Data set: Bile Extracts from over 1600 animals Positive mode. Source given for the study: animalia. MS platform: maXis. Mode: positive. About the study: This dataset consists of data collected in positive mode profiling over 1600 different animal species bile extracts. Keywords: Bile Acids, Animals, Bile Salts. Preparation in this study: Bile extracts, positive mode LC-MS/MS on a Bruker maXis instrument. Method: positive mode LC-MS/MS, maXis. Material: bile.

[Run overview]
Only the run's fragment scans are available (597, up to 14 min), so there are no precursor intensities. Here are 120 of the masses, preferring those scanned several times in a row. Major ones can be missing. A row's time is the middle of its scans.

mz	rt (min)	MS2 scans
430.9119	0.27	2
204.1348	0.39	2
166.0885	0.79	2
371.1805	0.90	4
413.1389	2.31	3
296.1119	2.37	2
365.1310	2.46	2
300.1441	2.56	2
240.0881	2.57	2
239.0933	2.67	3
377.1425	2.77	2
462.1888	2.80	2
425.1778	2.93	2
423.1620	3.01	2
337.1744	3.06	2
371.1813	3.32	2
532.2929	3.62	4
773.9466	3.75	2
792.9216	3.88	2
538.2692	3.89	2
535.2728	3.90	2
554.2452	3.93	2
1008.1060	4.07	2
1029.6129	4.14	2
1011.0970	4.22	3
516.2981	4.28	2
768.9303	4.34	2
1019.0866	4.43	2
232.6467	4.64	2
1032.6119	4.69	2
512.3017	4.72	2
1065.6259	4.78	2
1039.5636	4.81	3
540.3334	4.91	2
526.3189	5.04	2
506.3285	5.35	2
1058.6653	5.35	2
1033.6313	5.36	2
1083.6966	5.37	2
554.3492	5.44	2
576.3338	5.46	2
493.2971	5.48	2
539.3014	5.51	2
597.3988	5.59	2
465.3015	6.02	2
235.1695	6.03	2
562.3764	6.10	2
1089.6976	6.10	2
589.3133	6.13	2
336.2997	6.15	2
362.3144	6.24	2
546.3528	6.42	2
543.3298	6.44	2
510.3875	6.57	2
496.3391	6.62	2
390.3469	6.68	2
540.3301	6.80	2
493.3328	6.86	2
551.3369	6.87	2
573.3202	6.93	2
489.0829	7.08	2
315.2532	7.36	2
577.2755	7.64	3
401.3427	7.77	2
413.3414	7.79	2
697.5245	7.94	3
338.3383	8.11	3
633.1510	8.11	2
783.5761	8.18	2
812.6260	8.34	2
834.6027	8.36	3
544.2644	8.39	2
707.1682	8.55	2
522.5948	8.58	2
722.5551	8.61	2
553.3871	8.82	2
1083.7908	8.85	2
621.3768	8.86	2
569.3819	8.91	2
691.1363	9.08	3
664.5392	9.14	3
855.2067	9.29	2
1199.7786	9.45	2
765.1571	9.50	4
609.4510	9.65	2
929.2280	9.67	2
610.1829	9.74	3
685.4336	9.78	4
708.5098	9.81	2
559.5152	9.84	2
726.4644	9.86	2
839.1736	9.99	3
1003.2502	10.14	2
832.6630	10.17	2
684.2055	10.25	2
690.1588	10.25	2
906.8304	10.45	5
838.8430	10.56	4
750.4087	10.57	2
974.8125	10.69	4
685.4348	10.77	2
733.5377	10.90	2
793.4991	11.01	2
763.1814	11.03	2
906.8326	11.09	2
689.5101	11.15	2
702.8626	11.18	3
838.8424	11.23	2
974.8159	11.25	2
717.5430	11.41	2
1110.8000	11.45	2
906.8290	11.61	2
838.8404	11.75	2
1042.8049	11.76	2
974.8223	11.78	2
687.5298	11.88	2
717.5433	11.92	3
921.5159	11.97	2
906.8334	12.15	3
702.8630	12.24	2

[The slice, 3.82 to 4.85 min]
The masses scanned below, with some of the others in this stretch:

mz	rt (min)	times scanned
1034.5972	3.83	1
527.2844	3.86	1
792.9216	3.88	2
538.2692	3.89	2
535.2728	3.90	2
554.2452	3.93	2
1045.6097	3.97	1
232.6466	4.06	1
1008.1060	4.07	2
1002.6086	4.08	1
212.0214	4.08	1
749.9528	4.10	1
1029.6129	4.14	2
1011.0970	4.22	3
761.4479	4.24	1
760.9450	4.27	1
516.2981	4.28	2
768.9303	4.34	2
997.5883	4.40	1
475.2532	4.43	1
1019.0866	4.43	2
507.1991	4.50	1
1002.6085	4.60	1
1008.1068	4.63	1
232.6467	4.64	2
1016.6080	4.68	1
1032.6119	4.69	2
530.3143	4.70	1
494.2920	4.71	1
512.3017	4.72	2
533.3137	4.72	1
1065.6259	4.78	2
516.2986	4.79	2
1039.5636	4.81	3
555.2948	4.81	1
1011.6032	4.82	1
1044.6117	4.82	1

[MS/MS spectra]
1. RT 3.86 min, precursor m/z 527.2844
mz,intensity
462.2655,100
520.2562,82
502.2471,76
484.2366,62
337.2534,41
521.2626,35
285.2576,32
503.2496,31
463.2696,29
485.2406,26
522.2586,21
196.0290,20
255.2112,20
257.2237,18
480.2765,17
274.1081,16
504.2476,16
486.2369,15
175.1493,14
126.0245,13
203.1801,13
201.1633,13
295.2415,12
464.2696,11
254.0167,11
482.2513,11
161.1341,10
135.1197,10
Best ion formula, uncertain: C27H43O10+. A better scan would help confirm this.

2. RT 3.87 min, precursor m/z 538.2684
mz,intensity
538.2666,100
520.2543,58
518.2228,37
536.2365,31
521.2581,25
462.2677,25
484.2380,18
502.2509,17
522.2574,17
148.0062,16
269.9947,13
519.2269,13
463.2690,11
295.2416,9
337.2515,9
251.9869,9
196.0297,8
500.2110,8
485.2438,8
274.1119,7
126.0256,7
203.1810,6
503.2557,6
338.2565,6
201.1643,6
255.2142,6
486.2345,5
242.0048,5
Neutral losses: 2 H2O to 502.2509, 3 H2O to 484.2380.

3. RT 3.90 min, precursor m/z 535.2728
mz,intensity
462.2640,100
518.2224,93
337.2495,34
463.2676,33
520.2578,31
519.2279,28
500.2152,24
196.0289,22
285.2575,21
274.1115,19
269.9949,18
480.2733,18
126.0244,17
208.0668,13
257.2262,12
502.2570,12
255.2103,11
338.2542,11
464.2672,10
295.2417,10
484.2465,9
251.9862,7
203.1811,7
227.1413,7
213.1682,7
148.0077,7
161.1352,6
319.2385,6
Best ion formula, uncertain: C27H44NaO7S+. Another ion of the same compound would help confirm this. Much of the strong signal is not assigned to this ion.

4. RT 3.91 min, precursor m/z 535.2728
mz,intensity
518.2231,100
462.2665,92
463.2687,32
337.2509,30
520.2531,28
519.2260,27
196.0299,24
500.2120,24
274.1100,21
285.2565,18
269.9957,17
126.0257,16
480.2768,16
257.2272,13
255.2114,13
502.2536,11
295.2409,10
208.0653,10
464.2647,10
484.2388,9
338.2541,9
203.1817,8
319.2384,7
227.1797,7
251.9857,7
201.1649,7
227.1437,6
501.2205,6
Best ion formula, uncertain: C27H44NaO7S+. Another ion of the same compound would help confirm this.
Assigned peaks: 203.1817: C15H23+; 201.1649: C15H21+

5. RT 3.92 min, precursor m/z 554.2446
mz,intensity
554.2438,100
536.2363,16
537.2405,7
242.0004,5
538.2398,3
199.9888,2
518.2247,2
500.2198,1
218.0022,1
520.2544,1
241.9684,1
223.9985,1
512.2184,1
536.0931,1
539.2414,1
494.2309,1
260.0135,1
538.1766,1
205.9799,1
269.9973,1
Neutral losses: H2O to 536.2363, 2 H2O to 518.2247.

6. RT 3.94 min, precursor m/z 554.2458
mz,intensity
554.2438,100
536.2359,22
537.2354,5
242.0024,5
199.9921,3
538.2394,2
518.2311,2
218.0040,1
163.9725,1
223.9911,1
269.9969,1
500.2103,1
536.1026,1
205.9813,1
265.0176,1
Neutral losses: H2O to 536.2359. Formula candidates: C27H37N3NaO8+ 0.37; C27H35F3N3O6+ 0.11.

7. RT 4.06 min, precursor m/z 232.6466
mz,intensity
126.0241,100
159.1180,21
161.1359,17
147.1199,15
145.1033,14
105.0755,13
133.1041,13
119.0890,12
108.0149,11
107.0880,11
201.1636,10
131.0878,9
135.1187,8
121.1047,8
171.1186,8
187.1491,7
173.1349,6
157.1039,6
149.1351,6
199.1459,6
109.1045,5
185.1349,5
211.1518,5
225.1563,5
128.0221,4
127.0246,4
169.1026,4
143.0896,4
No annotation.

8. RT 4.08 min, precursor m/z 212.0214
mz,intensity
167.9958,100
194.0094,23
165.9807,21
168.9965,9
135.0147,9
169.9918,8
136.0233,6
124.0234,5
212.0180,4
Likely 2-(1,3-benzothiazol-2-ylsulfanyl)ethanol, OCCSc1nc2ccccc2s1 (C9H9NOS2, [M+H]+). Likely class: Benzothiazoles.
Assigned peaks: 194.0094: C9H8NS2+ (H2O lost); 167.9958: C7H6NS2+ (C2H4O lost); 136.0233: C7H6NS+ from *c1nc2ccccc2s1; 124.0234: C6H6NS+ (C3H4OS lost)
Ranked candidates for C9H9NOS2 [M+H]+: 2-(1,3-benzothiazol-2-ylsulfanyl)ethanol, OCCSc1nc2ccccc2s1: 73%; 1-(1,3-benzothiazol-2-ylsulfanyl)ethanol, CC(O)Sc1nc2ccccc2s1: 3%; 2-(2,1-benzothiazol-3-ylsulfanyl)ethanol, OCCSc1snc2ccccc12: 3%; other: 21%

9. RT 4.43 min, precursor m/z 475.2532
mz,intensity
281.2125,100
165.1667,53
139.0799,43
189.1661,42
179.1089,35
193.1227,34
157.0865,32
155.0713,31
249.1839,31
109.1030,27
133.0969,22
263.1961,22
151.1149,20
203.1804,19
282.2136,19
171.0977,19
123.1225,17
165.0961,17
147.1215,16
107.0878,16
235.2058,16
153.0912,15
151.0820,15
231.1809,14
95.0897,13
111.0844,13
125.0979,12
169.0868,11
Best ion formula, uncertain: C23H39O10+.
Assigned peaks: 281.2125: C17H29O3+; 249.1839: C16H25O2+; 235.2058: C16H27O+; 203.1804: C15H23+; 193.1227: C12H17O2+; 189.1661: C14H21+; 179.1089: C11H15O2+; 169.0868: C9H13O3+; 157.0865: C8H13O3+; 155.0713: C8H11O3+; 153.0912: C9H13O2+; 125.0979: C8H13O+; 109.1030: C8H13+

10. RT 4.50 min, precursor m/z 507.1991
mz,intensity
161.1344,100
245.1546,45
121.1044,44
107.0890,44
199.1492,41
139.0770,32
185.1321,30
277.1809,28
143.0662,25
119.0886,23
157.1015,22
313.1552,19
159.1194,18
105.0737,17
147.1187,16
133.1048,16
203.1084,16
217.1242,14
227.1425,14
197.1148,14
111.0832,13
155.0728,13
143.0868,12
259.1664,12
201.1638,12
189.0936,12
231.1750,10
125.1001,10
By mass alone: 143.0868 C11H11+.

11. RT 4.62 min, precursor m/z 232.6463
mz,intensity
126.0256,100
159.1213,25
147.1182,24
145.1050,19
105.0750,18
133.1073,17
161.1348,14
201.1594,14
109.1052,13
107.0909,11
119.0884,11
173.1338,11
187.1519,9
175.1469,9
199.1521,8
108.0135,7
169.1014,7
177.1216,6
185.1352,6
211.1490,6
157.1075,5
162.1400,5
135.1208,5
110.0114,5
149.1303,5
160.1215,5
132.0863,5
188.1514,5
Unknown.

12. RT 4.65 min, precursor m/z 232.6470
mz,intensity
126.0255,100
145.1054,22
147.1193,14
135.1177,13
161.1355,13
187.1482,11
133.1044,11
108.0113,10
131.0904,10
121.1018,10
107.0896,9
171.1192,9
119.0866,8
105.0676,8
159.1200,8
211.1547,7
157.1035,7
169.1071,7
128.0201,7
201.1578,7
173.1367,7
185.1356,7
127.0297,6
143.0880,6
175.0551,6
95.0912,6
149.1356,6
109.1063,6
Unknown.

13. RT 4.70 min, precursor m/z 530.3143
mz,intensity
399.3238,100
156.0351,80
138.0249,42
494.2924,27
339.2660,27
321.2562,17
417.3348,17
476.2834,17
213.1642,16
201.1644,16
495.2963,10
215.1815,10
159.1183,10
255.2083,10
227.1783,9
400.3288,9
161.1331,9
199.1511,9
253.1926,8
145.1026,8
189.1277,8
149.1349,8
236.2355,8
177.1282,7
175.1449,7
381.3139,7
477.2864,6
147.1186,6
The ion is C27H48NO7S+. A better scan would help confirm this. Much of the strong signal is not assigned to this ion.

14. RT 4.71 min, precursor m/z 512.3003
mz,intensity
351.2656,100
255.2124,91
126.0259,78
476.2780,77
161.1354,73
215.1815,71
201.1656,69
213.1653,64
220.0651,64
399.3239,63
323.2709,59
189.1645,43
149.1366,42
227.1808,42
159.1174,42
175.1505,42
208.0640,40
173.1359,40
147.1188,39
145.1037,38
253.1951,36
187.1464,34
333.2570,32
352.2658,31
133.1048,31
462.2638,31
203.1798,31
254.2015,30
The ion is C27H46NO6S+. Likely class: Steroids and steroid derivatives.
Assigned peaks: 333.2570: C25H33+; 255.2124: C19H27+; 253.1951: C19H25+; 227.1808: C17H23+; 220.0651: C8H14NO4S+; 215.1815: C16H23+; 213.1653: C16H21+; 208.0640: C7H14NO4S+; 203.1798: C15H23+; 201.1656: C15H21+; 189.1645: C14H21+; 175.1505: C13H19+; 173.1359: C10H21S+; 161.1354: C9H21S+; 159.1174: C12H15+; 147.1188: C11H15+; 145.1037: C8H17S+; 133.1048: C7H17S+

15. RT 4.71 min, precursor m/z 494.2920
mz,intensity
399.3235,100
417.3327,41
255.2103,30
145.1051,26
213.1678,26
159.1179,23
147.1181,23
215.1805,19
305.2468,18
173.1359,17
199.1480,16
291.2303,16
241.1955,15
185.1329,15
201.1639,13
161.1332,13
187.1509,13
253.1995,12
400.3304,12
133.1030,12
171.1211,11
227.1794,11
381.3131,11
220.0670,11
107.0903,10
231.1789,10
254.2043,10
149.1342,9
By mass alone: 161.1332 C12H17+, 159.1179 C12H15+, 149.1342 C11H17+, 147.1181 C11H15+.

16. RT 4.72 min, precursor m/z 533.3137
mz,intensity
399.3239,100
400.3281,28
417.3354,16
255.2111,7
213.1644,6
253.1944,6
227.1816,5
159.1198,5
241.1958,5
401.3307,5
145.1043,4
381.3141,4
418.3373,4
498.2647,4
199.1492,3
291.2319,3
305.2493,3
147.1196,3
The ion is C27H49O8S+. Much of the strong signal is not assigned to this ion.

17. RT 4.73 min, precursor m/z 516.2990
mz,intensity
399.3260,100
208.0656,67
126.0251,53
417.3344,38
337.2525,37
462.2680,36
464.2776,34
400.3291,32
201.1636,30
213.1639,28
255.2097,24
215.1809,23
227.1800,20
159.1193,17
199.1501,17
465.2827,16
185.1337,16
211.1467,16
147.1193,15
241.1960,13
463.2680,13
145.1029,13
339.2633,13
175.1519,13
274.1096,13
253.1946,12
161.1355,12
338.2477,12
The ion is C26H46NO7S+. Likely class: Steroids and steroid derivatives.
Assigned peaks: 462.2680: C26H40NO4S+ (3 H2O lost); 338.2477: C23H32NO+; 337.2525: C24H33O+; 255.2097: C19H27+; 253.1946: C19H25+; 241.1960: C18H25+; 227.1800: C17H23+; 215.1809: C16H23+; 213.1639: C16H21+; 208.0656: C7H14NO4S+; 201.1636: C15H21+; 199.1501: C15H19+; 185.1337: C14H17+; 175.1519: C10H23S+; 161.1355: C9H21S+; 145.1029: C11H13+

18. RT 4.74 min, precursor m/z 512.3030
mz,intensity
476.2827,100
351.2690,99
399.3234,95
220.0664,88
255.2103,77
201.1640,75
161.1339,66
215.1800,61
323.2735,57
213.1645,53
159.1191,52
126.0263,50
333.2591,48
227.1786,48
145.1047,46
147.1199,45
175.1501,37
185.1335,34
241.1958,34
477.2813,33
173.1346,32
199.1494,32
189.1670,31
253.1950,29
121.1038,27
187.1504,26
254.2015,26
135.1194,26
Ion C27H46NO6S+, likely [M+H]+ of C27H45NO6S; structure open.
Assigned peaks: 476.2827: C27H42NO4S+ (2 H2O lost); 351.2690: C25H35O+; 333.2591: C25H33+; 323.2735: C24H35+; 255.2103: C19H27+; 253.1950: C19H25+; 241.1958: C18H25+; 227.1786: C17H23+; 220.0664: C8H14NO4S+; 215.1800: C16H23+; 213.1645: C16H21+; 201.1640: C15H21+; 199.1494: C15H19+; 189.1670: C11H25S+; 187.1504: C14H19+; 185.1335: C14H17+; 175.1501: C13H19+; 173.1346: C13H17+; 161.1339: C12H17+; 147.1199: C8H19S+; 145.1047: C8H17S+
Ranked candidates: CC(C1CC1C(=O)NCCS(=O)(=O)O)C1CCC2C3C(O)CC4CC(O)CCC4(C)C3CCC12C as [M+H]+: 36%; CC(CCCC(=O)NCCS(=O)(=O)O)C1CCC2C3C(O)C(O)C4CC(O)CCC4(C)C3CCC12C as [M+H-H2O]+ (in silico): 3%; other: 61%

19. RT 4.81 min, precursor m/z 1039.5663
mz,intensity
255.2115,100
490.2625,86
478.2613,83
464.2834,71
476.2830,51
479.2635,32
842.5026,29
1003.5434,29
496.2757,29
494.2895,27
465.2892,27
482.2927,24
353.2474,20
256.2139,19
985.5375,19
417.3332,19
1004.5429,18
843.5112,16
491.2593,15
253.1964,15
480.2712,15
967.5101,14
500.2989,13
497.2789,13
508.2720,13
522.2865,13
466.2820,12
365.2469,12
Neutral losses: H2O + NH3 to 1004.5429, 3 H2O to 985.5375.

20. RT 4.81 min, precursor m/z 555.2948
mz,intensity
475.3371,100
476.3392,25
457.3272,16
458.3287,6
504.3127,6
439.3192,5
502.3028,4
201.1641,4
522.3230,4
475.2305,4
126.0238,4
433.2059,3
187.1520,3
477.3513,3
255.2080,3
Ion C27H48NaO8S+, likely [M+Na]+ of C27H48O8S; structure open.

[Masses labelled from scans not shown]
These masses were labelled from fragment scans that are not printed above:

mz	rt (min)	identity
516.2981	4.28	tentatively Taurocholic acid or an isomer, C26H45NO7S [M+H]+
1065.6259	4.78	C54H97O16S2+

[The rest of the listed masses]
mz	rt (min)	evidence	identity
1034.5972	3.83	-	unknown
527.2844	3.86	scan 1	tentatively C27H43O10+
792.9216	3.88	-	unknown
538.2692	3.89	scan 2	unknown
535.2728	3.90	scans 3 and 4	tentatively C27H44NaO7S+ (the spectrum may be mixed)
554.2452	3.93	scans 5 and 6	unknown
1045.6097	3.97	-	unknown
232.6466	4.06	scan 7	unknown
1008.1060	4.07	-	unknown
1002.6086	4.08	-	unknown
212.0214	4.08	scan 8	likely 2-(1,3-benzothiazol-2-ylsulfanyl)ethanol, C9H9NOS2 [M+H]+, usually a lab contaminant
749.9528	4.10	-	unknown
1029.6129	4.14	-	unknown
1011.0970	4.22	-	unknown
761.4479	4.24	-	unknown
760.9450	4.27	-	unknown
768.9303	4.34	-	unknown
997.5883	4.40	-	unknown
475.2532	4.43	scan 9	tentatively C23H39O10+
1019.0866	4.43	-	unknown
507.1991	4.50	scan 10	unknown
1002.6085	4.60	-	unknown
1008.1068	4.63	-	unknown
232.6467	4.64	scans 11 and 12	unknown
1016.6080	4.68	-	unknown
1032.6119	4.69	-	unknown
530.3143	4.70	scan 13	probably C27H48NO7S+ (the spectrum may be mixed)
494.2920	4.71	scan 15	unknown
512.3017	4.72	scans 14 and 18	probably C27H45NO6S [M+H]+
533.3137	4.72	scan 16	probably C27H49O8S+ (the spectrum may be mixed)
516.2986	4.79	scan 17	C26H46NO7S+
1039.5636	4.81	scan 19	unknown
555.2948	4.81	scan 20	probably C27H48O8S [M+Na]+
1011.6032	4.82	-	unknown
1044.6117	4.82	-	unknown